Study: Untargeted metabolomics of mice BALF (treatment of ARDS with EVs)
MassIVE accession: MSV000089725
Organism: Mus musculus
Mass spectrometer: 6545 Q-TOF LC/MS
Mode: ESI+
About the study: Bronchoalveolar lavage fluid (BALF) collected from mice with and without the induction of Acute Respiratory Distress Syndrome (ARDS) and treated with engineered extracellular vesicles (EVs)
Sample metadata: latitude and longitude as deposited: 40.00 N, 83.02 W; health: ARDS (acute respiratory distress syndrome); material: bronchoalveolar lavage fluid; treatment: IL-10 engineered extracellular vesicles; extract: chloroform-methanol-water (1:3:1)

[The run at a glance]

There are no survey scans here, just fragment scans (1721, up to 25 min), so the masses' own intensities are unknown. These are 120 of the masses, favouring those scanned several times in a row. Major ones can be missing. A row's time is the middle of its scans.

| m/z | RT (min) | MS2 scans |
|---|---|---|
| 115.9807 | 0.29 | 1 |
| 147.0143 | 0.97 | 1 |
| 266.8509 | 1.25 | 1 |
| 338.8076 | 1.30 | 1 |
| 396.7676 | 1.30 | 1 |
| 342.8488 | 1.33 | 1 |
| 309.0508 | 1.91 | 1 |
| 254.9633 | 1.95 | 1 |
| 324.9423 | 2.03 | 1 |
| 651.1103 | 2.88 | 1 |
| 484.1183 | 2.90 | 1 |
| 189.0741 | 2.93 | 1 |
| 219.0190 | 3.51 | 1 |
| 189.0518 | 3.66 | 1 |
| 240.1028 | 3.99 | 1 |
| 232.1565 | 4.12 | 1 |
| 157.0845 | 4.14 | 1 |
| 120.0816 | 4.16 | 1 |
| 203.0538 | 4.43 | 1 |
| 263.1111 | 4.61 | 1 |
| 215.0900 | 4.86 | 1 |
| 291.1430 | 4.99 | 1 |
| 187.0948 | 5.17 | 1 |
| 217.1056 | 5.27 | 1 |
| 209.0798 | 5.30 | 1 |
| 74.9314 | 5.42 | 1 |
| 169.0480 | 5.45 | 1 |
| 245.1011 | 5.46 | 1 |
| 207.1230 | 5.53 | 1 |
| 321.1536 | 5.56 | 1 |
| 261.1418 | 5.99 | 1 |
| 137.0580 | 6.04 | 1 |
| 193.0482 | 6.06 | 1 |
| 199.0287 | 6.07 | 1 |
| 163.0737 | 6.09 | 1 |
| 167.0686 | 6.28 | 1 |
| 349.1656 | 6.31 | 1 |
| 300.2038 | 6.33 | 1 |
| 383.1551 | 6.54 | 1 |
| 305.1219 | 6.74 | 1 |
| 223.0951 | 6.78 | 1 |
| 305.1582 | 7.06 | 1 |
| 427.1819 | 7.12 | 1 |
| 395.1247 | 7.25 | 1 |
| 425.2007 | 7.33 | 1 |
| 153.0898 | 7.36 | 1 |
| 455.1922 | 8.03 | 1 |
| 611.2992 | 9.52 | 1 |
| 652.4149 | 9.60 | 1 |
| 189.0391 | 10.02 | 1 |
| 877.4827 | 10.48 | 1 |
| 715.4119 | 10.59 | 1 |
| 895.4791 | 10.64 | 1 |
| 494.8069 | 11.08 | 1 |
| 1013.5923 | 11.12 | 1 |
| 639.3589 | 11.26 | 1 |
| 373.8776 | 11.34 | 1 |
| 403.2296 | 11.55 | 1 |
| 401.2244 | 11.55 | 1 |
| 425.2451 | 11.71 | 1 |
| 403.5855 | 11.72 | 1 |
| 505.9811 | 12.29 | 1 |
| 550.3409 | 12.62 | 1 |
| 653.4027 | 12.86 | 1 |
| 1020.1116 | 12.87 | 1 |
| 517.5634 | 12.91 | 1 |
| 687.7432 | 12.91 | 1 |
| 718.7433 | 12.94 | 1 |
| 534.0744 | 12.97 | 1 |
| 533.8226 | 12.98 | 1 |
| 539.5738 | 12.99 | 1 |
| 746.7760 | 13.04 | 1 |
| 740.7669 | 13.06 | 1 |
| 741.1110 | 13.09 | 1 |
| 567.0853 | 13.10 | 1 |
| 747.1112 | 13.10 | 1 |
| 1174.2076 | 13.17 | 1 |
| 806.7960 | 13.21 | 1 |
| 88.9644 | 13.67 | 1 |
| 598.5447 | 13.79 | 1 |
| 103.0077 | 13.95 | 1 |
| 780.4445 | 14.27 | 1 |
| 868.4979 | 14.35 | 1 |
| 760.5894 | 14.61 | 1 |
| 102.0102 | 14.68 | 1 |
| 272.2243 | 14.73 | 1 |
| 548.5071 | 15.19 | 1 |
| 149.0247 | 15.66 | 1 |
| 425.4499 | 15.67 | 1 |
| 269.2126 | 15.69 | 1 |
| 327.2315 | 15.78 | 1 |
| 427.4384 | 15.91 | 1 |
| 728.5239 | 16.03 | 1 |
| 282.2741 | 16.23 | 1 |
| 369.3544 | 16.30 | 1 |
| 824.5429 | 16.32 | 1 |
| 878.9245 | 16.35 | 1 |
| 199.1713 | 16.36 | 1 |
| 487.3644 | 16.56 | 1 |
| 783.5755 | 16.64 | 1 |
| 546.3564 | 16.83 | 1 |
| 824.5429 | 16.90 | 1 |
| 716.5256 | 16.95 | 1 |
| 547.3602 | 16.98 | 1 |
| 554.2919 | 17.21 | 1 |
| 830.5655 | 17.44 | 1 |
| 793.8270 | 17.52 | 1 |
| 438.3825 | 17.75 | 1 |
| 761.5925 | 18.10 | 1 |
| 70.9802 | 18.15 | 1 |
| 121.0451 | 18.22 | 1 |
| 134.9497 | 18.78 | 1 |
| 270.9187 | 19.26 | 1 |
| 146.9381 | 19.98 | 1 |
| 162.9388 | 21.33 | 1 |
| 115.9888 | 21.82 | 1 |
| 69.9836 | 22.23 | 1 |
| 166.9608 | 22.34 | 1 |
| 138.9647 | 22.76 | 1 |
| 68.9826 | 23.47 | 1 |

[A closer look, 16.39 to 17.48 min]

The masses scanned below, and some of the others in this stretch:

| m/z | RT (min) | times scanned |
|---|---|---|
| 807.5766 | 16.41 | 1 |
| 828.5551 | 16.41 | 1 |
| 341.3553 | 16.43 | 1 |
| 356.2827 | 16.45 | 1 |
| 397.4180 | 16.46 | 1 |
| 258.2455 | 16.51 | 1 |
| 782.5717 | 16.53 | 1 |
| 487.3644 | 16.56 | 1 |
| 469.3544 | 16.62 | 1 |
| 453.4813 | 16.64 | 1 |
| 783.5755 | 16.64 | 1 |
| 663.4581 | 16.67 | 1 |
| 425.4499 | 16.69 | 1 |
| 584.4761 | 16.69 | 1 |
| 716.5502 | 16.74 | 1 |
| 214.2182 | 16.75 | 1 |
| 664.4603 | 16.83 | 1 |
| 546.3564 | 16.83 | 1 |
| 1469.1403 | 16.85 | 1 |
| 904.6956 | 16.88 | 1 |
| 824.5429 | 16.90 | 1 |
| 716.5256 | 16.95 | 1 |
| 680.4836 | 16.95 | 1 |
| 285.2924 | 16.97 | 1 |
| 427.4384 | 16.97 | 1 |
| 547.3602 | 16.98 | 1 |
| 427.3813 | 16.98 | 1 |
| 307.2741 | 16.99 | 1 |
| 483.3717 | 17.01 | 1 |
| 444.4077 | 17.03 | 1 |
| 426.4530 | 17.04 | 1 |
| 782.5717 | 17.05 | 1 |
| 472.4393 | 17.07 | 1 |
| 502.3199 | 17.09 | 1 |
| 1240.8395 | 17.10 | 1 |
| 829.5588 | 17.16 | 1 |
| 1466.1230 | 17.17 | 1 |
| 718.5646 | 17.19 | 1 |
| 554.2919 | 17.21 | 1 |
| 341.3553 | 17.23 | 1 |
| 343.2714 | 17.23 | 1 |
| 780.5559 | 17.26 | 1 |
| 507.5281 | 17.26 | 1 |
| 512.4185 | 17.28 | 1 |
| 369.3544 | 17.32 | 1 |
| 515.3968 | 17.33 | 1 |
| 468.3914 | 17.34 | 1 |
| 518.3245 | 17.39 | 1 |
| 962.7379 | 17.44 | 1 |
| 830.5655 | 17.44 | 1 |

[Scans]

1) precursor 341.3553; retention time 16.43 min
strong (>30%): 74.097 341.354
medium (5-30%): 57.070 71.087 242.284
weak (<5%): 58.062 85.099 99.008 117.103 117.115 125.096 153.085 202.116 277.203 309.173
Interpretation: Ion formula probably C21H45N2O+. The call may need more than this one scan. Estimated probability 0.62.
Peak formulas, by exact mass:
  341.354 = C21H45N2O+ (precursor)
  117.103 = C5H13N2O+
  74.097 = C4H12N+
  71.087 = C5H11+
  57.070 = C4H9+
Possible structures for C21H44N2O [M+H]+ (probability):
  1-dodecyl-3-octylurea, CCCCCCCCCCCCNC(=O)NCCCCCCCC, p=37%
  not listed, p=63%

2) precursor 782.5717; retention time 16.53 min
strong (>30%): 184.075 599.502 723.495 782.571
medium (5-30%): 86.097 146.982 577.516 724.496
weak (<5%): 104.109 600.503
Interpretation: Ion formula probably C42H82NNaO8P+. Estimated probability 0.64.
Peak formulas, by exact mass:
  782.571 = C42H82NNaO8P+ (precursor)
  723.495 = C39H73NaO8P+ (loss of C3H9N)
  599.502 = C37H68NaO4+ (loss of C5H14NO4P)
  146.982 = C2H5NaO4P+
  86.097 = C5H12N+

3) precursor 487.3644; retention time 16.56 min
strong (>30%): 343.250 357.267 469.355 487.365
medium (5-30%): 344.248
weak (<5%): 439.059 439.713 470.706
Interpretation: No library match. Ranked ion formulas (unconfirmed): C27H51O7+ 0.84. Top candidate: [M+H]+ of C27H50O7. If C27H51O7+: assigned ions: 469.355 C27H49O6+, 357.267 C20H37O5+, 343.250 C19H35O5+.

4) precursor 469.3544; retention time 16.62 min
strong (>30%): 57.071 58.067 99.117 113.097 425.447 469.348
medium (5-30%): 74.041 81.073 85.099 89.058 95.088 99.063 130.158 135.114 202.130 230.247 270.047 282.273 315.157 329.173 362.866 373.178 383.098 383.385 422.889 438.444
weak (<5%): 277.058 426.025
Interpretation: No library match. No confident formula.

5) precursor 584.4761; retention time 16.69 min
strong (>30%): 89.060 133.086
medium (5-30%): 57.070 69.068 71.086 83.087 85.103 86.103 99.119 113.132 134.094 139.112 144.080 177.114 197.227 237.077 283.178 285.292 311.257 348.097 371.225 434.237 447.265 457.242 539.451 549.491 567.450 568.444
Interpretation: [M+NH4]+ of C30H62O9; a weak lead is CCCCCCCCCCCCCCOCCOCCOCCOCCOCCOCCOCCOCCO or something close to it. Estimated probability 0.66.
Peak formulas, by exact mass:
  568.444 = C29H62NO9+ (loss of CH4)
  567.450 = C30H63O9+ (loss of NH3)
  197.227 = C14H29+
  177.114 = C8H17O4+
  139.112 = C9H15O+
  133.086 = C6H13O3+
  89.060 = C4H9O2+
  71.086 = C5H11+
  57.070 = C4H9+

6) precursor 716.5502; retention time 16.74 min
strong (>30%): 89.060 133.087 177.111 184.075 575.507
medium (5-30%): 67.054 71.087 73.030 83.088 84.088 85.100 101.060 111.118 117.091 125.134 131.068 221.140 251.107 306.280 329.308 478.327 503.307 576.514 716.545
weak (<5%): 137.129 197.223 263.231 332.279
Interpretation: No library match. No confident formula.

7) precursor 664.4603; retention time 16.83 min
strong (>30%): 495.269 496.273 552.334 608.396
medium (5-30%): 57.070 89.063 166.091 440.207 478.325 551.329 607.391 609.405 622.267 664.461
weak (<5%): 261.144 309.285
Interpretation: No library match. No confident formula. Precursor loses C4H8 to 608.396.

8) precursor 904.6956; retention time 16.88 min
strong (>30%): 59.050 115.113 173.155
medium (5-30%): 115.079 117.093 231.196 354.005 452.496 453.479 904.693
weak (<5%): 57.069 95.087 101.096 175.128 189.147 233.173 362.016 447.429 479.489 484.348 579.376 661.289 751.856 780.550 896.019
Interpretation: Ion formula probably C46H98NO15+. Estimated probability 0.59.
Peak formulas, by exact mass:
  904.693 = C46H98NO15+ (precursor)
  484.348 = C23H50NO9+
  231.196 = C13H27O3+
  173.155 = C10H21O2+
  117.093 = C6H13O2+
  115.113 = C7H15O+
  101.096 = C6H13O+
  59.050 = C3H7O+

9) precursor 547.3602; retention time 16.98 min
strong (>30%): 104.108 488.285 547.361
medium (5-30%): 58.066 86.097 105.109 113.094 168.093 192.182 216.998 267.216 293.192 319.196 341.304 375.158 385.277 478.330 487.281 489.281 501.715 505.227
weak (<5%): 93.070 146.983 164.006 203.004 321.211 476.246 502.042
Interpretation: Ion formula C26H54NNaO7P+; adduct and structure open. Estimated probability 0.92. Class: Glycerophospholipids. What was isolated is the M+1 isotope of that ion.

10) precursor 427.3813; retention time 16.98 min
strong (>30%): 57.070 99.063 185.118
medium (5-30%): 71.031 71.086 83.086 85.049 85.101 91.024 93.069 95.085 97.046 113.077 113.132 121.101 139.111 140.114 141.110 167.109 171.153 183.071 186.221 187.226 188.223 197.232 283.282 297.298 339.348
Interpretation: Likely formula C26H50O4 ([M+H]+, ion C26H51O4+). Estimated probability 0.90. Class: Fatty Acyls.
Peak formulas, by exact mass:
  185.118 = C10H17O3+
  121.101 = C9H13+
  95.085 = C7H11+
  85.101 = C6H13+
  83.086 = C6H11+
  71.086 = C5H11+
  57.070 = C4H9+

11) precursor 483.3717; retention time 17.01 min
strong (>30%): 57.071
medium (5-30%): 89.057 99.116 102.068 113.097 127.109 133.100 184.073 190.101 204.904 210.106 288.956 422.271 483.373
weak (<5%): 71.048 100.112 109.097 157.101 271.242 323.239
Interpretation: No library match. No confident formula.

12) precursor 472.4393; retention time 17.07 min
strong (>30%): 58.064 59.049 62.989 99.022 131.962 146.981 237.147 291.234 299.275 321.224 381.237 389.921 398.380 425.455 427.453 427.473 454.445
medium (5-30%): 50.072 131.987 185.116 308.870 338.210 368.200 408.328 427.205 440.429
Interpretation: Ion formula probably C28H58NO4+. Much of the strong signal is not assigned to this ion.

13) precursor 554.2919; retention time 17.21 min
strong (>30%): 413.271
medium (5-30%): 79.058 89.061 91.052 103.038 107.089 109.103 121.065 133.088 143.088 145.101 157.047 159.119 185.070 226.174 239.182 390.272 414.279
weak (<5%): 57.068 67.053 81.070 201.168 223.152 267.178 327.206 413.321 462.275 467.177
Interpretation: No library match. No confident formula. Precursor loses C2H8NO4P to 413.271.

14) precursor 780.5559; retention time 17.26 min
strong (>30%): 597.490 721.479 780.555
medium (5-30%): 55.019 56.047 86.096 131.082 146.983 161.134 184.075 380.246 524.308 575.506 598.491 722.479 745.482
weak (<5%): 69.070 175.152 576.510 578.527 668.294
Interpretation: Tentatively the lipid PC 34:2 (C42H80NO8P, [M+Na]+). Estimated probability 0.60.
Peak formulas, by exact mass:
  780.555 = C42H80NNaO8P+ (precursor)
  722.479 = C38H70NNaO8P+ (loss of C4H10)
  721.479 = C39H71NaO8P+ (loss of C3H9N)
  161.134 = C12H17+
  146.983 = C2H5NaO4P+
  86.096 = C5H12N+
  69.070 = C5H9+
  55.019 = C3H3O+

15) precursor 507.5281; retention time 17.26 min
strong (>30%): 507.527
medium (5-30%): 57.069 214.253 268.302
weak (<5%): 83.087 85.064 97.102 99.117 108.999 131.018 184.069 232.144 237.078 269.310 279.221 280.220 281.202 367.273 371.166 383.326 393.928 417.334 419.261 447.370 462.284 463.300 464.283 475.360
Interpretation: Ion formula probably C33H67N2O+. Estimated probability 0.57.
Peak formulas, by exact mass:
  507.527 = C33H67N2O+ (precursor)
  268.302 = C18H38N+
  214.253 = C14H32N+
  99.117 = C7H15+
  97.102 = C7H13+
  85.064 = C5H9O+
  83.087 = C6H11+

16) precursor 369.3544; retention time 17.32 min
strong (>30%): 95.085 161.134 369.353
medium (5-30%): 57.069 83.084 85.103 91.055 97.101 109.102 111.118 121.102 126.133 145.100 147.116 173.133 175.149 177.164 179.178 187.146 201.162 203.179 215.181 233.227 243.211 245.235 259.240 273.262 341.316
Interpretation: Ion formula C27H45+; adduct and structure open.

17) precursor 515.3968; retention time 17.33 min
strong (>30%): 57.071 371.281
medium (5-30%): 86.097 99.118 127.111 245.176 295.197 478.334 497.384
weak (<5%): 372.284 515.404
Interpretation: [M+H]+ of C29H54O7; a weak lead is CCCCC(CC)C(=O)OCC(CO)(COC(=O)C(CC)CCCC)COC(=O)C(CC)CCCC or something close to it. Estimated probability 0.51. Class: Fatty Acyls.
Peak formulas, by exact mass:
  371.281 = C21H39O5+ (loss of C8H16O2)
  245.176 = C13H25O4+
  99.118 = C7H15+
  57.071 = C4H9+
Possible structures for C29H54O7 [M+H]+ (probability):
  CCCCC(CC)C(=O)OCC(CO)(COC(=O)C(CC)CCCC)COC(=O)C(CC)CCCC, p=28%
  CCCC(CCC)C(=O)OCC(CO)(COC(=O)C(CCC)CCC)COC(=O)C(CCC)CCC (in silico), p=8%
  not listed, p=64%

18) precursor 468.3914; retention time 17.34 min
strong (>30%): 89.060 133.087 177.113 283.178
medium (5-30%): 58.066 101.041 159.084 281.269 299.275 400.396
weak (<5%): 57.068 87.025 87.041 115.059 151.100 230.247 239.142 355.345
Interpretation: Ion formula probably C24H54NO7+. The call may need more than this one scan. Estimated probability 0.54.

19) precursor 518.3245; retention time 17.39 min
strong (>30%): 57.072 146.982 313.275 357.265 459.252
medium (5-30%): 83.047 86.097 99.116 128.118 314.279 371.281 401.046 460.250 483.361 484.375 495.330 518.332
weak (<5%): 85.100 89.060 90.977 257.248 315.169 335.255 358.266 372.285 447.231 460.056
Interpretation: Likely the lipid LPC 16:0 (C24H50NO7P, [M+Na]+). Estimated probability 0.75.
Peak formulas, by exact mass:
  459.252 = C21H41NaO7P+ (loss of C3H9N)
  313.275 = C19H37O3+
  257.248 = C16H33O2+
  146.982 = C2H5NaO4P+
  99.116 = C7H15+
  86.097 = C5H12N+
  83.047 = C3H8NaO+

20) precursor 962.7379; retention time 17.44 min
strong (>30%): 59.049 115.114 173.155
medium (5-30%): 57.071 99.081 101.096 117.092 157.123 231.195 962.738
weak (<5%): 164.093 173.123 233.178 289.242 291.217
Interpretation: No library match. No confident formula.

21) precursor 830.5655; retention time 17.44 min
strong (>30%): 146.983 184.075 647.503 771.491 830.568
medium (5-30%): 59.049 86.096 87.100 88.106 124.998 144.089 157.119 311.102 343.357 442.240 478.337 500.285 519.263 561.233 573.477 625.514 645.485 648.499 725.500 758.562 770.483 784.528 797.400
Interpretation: Ion formula probably C46H80NNaO8P+. What was isolated is the M+2 isotope of that ion. Estimated probability 0.68.

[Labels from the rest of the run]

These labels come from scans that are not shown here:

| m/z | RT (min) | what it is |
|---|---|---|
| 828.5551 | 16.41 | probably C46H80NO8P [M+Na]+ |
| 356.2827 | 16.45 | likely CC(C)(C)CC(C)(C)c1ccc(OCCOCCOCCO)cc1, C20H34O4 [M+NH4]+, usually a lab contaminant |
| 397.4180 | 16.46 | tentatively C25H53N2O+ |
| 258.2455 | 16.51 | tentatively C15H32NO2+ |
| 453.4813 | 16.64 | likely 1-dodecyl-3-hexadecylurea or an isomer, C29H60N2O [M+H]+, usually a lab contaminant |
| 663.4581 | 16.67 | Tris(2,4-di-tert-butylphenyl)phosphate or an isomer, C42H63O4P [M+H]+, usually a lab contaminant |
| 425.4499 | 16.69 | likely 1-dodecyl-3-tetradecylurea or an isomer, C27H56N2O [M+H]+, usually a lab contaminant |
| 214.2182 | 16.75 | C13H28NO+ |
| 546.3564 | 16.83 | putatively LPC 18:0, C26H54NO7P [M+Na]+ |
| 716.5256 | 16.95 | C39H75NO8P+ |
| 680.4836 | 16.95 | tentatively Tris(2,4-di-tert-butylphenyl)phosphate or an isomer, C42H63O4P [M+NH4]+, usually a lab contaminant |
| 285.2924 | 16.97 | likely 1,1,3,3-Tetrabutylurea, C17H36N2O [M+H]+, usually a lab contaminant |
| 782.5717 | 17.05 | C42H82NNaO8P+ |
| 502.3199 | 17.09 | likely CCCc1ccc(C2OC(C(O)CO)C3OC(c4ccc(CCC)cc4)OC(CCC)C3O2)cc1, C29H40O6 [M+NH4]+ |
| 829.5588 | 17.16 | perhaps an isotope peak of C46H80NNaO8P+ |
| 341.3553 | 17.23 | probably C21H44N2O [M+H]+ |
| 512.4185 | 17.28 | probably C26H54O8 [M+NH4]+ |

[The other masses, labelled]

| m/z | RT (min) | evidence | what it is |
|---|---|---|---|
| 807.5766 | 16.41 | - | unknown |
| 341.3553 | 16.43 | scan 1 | tentatively C21H45N2O+ |
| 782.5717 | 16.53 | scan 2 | tentatively C42H82NNaO8P+ |
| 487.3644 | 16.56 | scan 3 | unknown |
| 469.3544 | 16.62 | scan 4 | unknown |
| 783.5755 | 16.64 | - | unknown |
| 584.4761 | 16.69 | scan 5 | tentatively CCCCCCCCCCCCCCOCCOCCOCCOCCOCCOCCOCCOCCO or an isomer, C30H62O9 [M+NH4]+, usually a lab contaminant |
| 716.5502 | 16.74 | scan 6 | unknown |
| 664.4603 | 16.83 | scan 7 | unknown |
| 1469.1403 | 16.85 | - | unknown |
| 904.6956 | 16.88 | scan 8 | tentatively C46H98NO15+ |
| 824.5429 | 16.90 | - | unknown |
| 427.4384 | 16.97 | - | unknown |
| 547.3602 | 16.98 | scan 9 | perhaps an isotope peak of C26H54NNaO7P+ |
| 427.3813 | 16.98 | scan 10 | probably C26H50O4 [M+H]+ |
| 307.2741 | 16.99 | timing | probably [M+Na]+ of the molecule that gives 285.2924 (likely 1,1,3,3-Tetrabutylurea), usually a lab contaminant |
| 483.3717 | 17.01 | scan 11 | unknown |
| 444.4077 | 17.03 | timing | probably [M+NH4]+ of the molecule that gives 427.3813 (C26H50O4) |
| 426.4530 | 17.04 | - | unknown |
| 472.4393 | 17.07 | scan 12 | tentatively C28H58NO4+ (the spectrum may be mixed) |
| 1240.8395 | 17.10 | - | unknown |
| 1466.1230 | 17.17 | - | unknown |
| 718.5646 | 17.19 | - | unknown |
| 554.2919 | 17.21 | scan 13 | unknown |
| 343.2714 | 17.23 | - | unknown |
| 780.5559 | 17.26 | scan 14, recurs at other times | tentatively PC 34:2, C42H80NO8P [M+Na]+ (perhaps background, or a peak's tail) |
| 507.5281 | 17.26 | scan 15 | tentatively C33H67N2O+ |
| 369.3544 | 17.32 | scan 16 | probably C27H45+ |
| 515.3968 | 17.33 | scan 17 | tentatively CCCCC(CC)C(=O)OCC(CO)(COC(=O)C(CC)CCCC)COC(=O)C(CC)CCCC or an isomer, C29H54O7 [M+H]+, usually a lab contaminant |
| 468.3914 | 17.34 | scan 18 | tentatively C24H54NO7+ |
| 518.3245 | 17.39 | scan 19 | likely LPC 16:0, C24H50NO7P [M+Na]+ |
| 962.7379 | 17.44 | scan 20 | unknown |
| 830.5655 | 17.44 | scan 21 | perhaps an isotope peak of C46H80NNaO8P+ |

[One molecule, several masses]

- At 16.97 min, 2 masses probably come from one molecule, likely 1,1,3,3-Tetrabutylurea (C17H36N2O), usually a lab contaminant: 285.2924 [M+H]+ and 307.2741 [M+Na]+.
- At 16.98 min, 2 masses probably come from one molecule, C26H50O4: 427.3813 [M+H]+ and 444.4077 [M+NH4]+.